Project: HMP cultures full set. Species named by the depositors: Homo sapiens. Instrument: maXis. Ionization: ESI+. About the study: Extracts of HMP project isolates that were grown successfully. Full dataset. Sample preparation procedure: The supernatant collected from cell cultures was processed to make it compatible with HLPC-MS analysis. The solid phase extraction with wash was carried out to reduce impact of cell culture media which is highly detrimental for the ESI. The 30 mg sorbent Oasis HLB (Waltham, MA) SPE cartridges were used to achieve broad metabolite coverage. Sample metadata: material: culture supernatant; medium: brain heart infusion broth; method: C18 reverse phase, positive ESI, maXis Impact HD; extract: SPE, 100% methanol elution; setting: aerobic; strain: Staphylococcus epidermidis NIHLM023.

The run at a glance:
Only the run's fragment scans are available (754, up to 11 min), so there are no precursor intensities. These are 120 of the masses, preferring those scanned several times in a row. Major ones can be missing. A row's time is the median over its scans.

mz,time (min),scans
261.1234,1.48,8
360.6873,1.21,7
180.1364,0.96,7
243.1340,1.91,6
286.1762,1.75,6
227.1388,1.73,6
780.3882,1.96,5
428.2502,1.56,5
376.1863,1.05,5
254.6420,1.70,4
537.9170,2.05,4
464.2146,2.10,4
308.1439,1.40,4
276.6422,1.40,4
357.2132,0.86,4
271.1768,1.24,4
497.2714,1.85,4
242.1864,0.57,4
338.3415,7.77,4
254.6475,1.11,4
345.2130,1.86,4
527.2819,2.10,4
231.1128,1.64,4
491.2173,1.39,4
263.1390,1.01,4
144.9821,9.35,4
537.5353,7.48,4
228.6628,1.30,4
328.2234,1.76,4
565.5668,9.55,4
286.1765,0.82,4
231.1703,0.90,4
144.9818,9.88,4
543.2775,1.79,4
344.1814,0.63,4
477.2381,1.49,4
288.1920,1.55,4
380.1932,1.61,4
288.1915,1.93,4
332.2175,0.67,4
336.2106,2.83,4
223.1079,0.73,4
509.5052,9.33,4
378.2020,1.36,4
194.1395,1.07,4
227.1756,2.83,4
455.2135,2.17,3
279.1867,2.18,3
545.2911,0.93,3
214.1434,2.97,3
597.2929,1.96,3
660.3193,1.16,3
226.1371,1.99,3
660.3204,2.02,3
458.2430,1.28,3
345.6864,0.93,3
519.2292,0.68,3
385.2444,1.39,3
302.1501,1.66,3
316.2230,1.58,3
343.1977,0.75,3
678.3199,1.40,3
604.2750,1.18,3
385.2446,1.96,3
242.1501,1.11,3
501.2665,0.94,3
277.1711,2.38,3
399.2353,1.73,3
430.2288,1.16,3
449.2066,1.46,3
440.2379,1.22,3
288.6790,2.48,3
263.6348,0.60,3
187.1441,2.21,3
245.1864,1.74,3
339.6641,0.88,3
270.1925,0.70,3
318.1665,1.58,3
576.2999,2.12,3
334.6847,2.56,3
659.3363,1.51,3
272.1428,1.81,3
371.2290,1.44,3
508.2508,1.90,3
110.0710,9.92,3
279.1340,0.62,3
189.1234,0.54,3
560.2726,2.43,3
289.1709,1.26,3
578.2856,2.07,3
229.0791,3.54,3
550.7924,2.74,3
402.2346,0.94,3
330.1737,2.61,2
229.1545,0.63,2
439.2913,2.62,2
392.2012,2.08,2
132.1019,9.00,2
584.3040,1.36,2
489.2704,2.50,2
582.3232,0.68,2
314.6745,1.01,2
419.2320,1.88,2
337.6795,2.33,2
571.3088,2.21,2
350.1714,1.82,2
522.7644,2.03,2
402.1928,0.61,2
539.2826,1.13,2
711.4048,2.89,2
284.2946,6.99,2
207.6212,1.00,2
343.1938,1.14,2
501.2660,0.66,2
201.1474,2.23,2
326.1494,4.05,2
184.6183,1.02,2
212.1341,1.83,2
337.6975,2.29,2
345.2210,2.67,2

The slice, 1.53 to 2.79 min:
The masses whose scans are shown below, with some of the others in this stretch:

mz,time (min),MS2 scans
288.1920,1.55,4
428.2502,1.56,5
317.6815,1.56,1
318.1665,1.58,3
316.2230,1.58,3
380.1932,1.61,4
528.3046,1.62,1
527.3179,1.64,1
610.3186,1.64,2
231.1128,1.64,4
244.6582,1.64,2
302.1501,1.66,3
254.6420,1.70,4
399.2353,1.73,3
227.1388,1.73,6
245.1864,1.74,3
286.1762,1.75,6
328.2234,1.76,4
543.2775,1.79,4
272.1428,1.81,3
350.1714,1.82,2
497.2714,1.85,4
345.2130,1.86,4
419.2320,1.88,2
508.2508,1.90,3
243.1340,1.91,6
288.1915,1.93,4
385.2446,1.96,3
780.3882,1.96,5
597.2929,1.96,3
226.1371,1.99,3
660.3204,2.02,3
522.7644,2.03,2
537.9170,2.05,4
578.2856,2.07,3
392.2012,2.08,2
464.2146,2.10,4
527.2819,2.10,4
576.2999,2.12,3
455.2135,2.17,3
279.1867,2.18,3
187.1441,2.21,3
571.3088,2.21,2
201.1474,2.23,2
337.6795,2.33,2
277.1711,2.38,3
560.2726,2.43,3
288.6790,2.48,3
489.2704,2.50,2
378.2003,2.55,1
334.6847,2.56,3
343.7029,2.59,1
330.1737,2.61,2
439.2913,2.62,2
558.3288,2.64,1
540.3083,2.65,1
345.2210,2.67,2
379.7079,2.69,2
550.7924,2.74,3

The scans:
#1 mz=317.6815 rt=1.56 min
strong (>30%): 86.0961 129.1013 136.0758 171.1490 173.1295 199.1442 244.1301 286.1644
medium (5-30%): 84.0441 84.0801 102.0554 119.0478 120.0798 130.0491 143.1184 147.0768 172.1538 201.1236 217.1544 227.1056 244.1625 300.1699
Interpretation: Small ions: 102.0554 C4H8NO2+, 86.0961 C5H12N+, 84.0801 C5H10N+, 84.0441 C4H6NO+. Often a marker: 86.0961 (leucine or isoleucine immonium), 84.0801 (lysine or pipecolate immonium); isomers are possible. No formula scored well. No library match.

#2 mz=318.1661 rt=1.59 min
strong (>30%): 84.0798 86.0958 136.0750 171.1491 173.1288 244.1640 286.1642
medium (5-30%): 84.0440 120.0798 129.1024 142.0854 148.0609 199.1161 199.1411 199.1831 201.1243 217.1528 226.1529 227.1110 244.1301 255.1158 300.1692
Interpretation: Tentative composition C13H24N3O6+.
Assigned peaks: 244.1640 C11H22N3O3+ loss of C2H2O3; 226.1529 C11H20N3O2+ loss of C2H4O4; 217.1528 C10H21N2O3+ loss of C3H3NO3; 201.1243 C9H17N2O3+ loss of C4H7NO3; 173.1288 C8H17N2O2+ loss of C5H7NO4; 171.1491 C9H19N2O+ loss of C4H5NO5; 148.0609 C5H10NO4+ loss of C8H14N2O2; 142.0854 C7H12NO2+ loss of C6H12N2O4; 136.0750 C8H10NO+ loss of C5H14N2O5; 86.0958 C5H12N+; 84.0798 C5H10N+; 84.0440 C4H6NO+

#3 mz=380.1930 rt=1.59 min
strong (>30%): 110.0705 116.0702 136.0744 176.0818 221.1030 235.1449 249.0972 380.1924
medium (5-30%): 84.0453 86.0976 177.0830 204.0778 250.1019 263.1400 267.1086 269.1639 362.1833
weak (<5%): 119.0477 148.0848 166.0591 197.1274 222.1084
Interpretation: Ion C17H26N5O5+, likely [M+H]+ of C17H25N5O5; structure open.
Assigned peaks: 362.1833 C17H24N5O4+ loss of H2O; 267.1086 C11H15N4O4+ loss of C6H11NO; 263.1400 C14H19N2O3+ loss of C3H7N3O2; 249.0972 C11H13N4O3+ loss of C6H13NO2; 235.1449 C13H19N2O2+ loss of C4H7N3O3; 221.1030 C10H13N4O2+ loss of C7H13NO3; 197.1274 C10H17N2O2+ loss of C7H9N3O3; 176.0818 C9H10N3O+; 136.0744 C8H10NO+; 116.0702 C5H10NO2+; 110.0705 C5H8N3+; 84.0453 C4H6NO+

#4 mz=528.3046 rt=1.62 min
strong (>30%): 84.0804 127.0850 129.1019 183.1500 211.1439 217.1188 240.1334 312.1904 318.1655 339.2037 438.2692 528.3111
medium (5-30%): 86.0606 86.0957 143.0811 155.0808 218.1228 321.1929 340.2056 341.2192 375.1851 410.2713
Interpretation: Small ions: 86.0957 C5H12N+, 86.0606 C4H8NO+, 84.0804 C5H10N+. Often a marker: 86.0957 (leucine or isoleucine immonium), 84.0804 (lysine or pipecolate immonium); isomers are possible. No formula scored well. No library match.

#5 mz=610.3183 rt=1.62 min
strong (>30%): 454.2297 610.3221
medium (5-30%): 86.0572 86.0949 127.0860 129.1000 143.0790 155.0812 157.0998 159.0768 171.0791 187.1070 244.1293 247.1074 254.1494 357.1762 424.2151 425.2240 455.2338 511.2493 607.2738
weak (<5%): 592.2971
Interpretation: Tentative composition C27H44N7O9+.
Assigned peaks: 610.3221 C27H44N7O9+ (precursor); 511.2493 C22H35N6O8+ loss of C5H9NO; 357.1762 C15H25N4O6+; 254.1494 C12H20N3O3+; 247.1074 C13H15N2O3+; 187.1070 C8H15N2O3+; 171.0791 C12H11O+; 159.0768 C6H11N2O3+; 157.0998 C12H13+; 155.0812 C7H11N2O2+; 127.0860 C6H11N2O+

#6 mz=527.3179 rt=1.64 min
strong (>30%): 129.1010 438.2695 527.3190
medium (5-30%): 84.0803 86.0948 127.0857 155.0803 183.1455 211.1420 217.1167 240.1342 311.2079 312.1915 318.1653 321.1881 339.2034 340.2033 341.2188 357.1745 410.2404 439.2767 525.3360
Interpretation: Tentative composition C24H43N6O7+.
Assigned peaks: 527.3190 C24H43N6O7+ (precursor); 438.2695 C21H36N5O5+ loss of C3H7NO2; 410.2404 C19H32N5O5+ loss of C5H11NO2; 357.1745 C15H25N4O6+ loss of C9H18N2O; 318.1653 C13H24N3O6+; 312.1915 C15H26N3O4+; 240.1342 C11H18N3O3+; 217.1167 C9H17N2O4+; 155.0803 C7H11N2O2+; 127.0857 C6H11N2O+; 84.0803 C5H10N+

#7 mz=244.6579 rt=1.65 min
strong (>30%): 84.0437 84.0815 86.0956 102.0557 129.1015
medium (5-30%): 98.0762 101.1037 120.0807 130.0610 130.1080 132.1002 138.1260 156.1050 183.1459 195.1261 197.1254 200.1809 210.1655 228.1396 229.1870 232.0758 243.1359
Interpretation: No formula scored well. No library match.

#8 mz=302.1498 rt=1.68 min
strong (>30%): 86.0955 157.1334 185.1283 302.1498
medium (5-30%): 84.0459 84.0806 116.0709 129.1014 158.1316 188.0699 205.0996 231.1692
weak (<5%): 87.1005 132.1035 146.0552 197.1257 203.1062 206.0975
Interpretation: Composition C16H20N3O3+; not identified further.

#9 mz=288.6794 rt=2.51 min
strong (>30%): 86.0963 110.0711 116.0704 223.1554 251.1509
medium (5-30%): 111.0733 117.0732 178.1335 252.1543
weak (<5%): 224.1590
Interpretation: Small ions: 86.0963 C5H12N+. Often a marker: 86.0963 (leucine or isoleucine immonium); isomers are possible. No formula scored well. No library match.

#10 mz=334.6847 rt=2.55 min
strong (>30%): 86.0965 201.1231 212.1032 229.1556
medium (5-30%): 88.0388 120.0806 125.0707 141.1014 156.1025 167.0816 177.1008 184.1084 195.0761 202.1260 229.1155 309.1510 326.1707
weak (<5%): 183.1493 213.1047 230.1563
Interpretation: Small ions: 88.0388 C3H6NO2+, 86.0965 C5H12N+. Often a marker: 86.0965 (leucine or isoleucine immonium); isomers are possible. No formula scored well. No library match.

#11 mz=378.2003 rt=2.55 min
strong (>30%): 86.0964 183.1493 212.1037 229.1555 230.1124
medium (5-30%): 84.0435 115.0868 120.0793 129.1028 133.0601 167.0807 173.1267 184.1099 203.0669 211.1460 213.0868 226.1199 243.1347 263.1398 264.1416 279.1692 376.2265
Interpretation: Tentative composition C19H28N3O5+. The call may need more than this one scan.
Candidates for C19H27N3O5 [M+H]+, with the chance of each: Tyr-Pro-Val, CC(C)C(NC(=O)C1CCCN1C(=O)C(N)Cc1ccc(O)cc1)C(=O)O, p=33%; something else, p=67%
Assigned peaks: 279.1692 C15H23N2O3+ loss of C4H5NO2; 263.1398 C14H19N2O3+ loss of C5H9NO2; 243.1347 C11H19N2O4+ loss of C8H9NO; 230.1124 C9H16N3O4+ loss of C10H12O; 229.1555 C11H21N2O3+ loss of C8H7NO2; 226.1199 C12H18O4+•; 213.0868 C9H13N2O4+ loss of C10H15NO; 211.1460 C16H19+ loss of C3H9N3O5; 203.0669 C7H11N2O5+ loss of C12H17N; 183.1493 C10H19N2O+ loss of C9H9NO4; 173.1267 C8H17N2O2+; 167.0807 C8H11N2O2+; 133.0601 C4H9N2O3+; 115.0868 C5H11N2O+; 86.0964 C5H12N+; 84.0435 C4H6NO+

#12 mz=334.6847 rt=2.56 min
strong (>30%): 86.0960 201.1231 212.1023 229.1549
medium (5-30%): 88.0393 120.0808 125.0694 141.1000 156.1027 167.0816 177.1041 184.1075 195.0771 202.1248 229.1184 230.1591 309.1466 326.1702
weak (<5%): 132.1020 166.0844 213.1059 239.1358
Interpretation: Small ions: 88.0393 C3H6NO2+, 86.0960 C5H12N+. Often a marker: 86.0960 (leucine or isoleucine immonium); isomers are possible. No formula scored well. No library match.

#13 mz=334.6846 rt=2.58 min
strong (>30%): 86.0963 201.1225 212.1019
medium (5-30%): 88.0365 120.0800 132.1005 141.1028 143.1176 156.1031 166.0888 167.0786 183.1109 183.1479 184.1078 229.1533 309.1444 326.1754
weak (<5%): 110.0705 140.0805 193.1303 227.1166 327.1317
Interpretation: Small ions: 86.0963 C5H12N+. Often a marker: 86.0963 (leucine or isoleucine immonium); isomers are possible. No formula scored well. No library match.

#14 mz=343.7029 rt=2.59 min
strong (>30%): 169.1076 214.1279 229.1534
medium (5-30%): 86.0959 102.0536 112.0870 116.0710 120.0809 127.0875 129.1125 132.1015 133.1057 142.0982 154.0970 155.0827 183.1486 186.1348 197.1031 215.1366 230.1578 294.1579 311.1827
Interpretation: Small ions: 116.0710 C5H10NO2+, 102.0536 C4H8NO2+, 86.0959 C5H12N+. No formula scored well. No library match.

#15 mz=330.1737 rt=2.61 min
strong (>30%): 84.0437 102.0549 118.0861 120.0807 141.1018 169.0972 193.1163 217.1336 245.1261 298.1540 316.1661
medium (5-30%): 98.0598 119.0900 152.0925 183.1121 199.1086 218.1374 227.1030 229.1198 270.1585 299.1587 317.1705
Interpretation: Small ions: 118.0861 C5H12NO2+, 102.0549 C4H8NO2+, 84.0437 C4H6NO+. Often a marker: 84.0437 (glutamate or glutamine fragment); isomers are possible. No formula scored well. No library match.

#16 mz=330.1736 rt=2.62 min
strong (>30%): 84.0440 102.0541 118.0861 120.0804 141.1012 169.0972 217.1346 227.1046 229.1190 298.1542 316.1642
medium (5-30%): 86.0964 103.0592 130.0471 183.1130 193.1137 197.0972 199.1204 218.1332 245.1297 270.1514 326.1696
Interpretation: Mass differences fit C2H4O2 to 270.1514. Small ions: 118.0861 C5H12NO2+, 102.0541 C4H8NO2+, 86.0964 C5H12N+, 84.0440 C4H6NO+. Often a marker: 84.0440 (glutamate or glutamine fragment); isomers are possible. No formula scored well. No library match.

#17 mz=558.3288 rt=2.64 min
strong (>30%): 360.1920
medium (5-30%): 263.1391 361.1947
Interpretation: Likely CC(C)C(N)C(=O)NC(C(=O)N1CCCC1C(=O)N1CCCC1C(=O)NC(Cc1ccccc1)C(=O)O)C(C)C or a close isomer (C29H43N5O6, [M+H]+).
Assigned peaks: 360.1920 C19H26N3O4+ loss of C10H18N2O2; 263.1391 C14H19N2O3+

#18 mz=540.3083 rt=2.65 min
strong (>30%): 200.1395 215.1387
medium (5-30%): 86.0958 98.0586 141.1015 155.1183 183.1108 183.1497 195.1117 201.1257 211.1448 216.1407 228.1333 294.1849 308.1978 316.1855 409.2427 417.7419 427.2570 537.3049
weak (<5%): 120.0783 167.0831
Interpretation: Small ions: 155.1183 C8H15N2O+, 86.0958 C5H12N+. Often a marker: 86.0958 (leucine or isoleucine immonium); isomers are possible. No formula scored well. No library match.

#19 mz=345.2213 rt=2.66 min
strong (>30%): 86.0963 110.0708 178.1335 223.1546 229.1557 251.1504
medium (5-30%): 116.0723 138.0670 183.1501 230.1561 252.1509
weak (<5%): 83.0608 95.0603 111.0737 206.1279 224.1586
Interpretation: Probably not a sample metabolite as such: magnesium adduct ion, MgC13H34N2O5Na+.

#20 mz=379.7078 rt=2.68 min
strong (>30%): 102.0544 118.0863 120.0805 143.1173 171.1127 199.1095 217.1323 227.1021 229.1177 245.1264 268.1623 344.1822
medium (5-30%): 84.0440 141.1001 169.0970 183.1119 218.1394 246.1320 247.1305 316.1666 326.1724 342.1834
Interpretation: Small ions: 118.0863 C5H12NO2+, 102.0544 C4H8NO2+, 84.0440 C4H6NO+. Often a marker: 84.0440 (glutamate or glutamine fragment); isomers are possible. No formula scored well. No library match.

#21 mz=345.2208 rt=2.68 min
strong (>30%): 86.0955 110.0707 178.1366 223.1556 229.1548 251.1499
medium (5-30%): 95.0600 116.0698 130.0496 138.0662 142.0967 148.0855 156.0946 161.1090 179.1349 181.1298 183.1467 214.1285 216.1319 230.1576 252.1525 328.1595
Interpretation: Probably not a sample metabolite as such: magnesium adduct ion, MgC13H34N2O5Na+.

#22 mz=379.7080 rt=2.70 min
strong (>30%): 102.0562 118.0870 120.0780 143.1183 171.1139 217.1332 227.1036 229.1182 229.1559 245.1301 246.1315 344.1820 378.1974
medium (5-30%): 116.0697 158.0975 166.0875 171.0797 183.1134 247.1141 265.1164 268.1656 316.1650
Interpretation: Small ions: 143.1183 C7H15N2O+, 118.0870 C5H12NO2+, 116.0697 C5H10NO2+. No formula scored well. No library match.

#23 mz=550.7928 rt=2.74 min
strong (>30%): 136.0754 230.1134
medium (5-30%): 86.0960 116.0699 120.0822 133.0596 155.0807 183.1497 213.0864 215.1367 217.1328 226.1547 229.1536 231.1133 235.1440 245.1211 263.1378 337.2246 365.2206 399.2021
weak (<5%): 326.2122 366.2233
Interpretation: Small ions: 116.0699 C5H10NO2+, 86.0960 C5H12N+. No formula scored well. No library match.

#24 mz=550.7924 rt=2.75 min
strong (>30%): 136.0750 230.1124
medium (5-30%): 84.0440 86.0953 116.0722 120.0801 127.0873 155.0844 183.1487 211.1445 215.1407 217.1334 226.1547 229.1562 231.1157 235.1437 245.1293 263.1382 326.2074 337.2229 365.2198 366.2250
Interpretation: Small ions: 127.0873 C6H11N2O+, 86.0953 C5H12N+, 84.0440 C4H6NO+. Often a marker: 86.0953 (leucine or isoleucine immonium); isomers are possible. No formula scored well. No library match.

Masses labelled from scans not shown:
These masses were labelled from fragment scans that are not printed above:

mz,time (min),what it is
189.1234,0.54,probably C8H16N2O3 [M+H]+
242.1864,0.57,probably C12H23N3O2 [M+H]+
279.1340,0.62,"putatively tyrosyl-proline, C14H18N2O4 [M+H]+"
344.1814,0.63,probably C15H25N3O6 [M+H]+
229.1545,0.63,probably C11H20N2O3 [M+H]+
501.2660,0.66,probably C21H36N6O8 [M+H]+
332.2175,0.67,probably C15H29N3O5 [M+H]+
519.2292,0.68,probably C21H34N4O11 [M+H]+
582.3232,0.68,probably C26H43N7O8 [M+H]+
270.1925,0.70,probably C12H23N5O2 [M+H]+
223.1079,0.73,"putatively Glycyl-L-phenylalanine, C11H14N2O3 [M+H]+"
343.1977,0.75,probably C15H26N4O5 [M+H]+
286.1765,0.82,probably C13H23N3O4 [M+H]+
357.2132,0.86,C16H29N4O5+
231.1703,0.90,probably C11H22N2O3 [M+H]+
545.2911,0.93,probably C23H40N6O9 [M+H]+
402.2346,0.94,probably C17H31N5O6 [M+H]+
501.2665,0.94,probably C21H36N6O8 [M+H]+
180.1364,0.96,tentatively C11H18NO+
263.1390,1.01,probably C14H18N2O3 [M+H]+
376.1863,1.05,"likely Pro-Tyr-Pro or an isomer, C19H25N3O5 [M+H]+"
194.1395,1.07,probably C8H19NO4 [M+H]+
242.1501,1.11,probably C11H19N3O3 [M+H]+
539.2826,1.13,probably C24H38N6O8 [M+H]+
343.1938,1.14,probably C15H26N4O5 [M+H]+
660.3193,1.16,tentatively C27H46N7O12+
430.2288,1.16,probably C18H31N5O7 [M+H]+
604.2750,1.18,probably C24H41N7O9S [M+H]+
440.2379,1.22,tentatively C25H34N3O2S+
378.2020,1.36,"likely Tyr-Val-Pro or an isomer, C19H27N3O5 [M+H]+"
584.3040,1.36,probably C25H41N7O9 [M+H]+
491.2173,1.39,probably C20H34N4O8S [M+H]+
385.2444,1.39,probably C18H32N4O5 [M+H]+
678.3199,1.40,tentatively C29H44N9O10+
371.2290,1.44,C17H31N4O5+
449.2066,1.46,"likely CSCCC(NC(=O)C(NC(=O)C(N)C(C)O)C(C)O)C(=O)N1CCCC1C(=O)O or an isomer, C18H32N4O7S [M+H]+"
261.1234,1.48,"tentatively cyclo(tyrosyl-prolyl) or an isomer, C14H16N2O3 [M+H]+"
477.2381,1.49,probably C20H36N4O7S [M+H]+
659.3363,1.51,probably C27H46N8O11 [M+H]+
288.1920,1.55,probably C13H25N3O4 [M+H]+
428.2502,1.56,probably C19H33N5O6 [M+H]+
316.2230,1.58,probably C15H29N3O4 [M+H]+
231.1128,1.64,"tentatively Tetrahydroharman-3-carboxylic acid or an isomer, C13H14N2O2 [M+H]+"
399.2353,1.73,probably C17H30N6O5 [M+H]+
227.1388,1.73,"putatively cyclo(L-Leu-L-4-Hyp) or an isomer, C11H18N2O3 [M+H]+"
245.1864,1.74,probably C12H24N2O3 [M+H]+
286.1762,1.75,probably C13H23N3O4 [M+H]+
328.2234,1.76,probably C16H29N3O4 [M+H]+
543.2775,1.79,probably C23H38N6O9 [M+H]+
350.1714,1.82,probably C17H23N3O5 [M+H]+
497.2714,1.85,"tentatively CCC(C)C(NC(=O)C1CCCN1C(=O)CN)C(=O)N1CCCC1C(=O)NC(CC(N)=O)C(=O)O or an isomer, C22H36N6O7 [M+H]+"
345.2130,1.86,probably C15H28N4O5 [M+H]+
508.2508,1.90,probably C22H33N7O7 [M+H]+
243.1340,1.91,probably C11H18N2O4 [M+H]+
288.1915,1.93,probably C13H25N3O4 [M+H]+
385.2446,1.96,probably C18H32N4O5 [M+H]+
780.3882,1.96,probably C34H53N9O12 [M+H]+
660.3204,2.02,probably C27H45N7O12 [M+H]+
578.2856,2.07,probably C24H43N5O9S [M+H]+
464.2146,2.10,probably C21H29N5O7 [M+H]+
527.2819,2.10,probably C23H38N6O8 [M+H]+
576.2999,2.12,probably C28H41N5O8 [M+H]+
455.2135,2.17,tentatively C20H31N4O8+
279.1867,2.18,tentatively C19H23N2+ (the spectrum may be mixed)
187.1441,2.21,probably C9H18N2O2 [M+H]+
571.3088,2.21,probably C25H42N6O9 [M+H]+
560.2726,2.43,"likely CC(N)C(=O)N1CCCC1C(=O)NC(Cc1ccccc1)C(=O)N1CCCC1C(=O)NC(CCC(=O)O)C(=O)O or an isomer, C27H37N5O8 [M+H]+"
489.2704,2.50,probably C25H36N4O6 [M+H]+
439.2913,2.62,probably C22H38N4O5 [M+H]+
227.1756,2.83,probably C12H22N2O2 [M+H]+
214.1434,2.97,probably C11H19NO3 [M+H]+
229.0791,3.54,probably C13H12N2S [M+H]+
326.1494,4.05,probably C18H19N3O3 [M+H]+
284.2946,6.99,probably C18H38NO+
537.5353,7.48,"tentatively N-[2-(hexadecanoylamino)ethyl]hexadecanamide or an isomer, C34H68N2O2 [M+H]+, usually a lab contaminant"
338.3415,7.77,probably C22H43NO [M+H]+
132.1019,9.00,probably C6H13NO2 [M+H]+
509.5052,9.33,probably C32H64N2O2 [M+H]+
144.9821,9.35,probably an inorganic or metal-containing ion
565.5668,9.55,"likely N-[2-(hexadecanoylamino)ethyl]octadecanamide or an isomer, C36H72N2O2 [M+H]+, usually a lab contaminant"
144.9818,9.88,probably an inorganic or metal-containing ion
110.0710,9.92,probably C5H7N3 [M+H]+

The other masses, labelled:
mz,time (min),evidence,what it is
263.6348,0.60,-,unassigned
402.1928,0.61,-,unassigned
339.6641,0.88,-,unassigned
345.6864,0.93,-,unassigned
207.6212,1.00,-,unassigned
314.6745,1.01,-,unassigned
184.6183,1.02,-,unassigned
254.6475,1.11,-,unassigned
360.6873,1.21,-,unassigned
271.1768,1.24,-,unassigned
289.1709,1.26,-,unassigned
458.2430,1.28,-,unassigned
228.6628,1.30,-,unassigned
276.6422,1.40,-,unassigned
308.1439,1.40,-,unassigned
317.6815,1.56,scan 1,unassigned
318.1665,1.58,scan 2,tentatively C13H24N3O6+
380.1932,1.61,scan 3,probably C17H25N5O5 [M+H]+
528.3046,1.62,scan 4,unassigned
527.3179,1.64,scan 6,tentatively C24H43N6O7+
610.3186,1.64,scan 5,tentatively C27H44N7O9+
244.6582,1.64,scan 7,unassigned
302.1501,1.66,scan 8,probably C16H20N3O3+
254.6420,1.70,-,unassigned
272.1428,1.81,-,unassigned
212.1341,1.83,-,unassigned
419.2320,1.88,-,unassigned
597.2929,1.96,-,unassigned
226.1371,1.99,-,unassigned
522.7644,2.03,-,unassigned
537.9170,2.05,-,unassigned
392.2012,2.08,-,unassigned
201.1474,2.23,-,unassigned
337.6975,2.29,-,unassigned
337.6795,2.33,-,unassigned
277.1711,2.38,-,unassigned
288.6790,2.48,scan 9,unassigned
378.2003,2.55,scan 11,tentatively C19H28N3O5+
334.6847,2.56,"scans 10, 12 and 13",unassigned
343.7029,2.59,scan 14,unassigned
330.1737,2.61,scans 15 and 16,unassigned
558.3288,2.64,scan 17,"likely CC(C)C(N)C(=O)NC(C(=O)N1CCCC1C(=O)N1CCCC1C(=O)NC(Cc1ccccc1)C(=O)O)C(C)C or an isomer, C29H43N5O6 [M+H]+"
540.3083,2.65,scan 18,unassigned
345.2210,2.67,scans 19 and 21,probably a magnesium adduct ion
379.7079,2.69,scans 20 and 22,unassigned
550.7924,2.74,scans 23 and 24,unassigned
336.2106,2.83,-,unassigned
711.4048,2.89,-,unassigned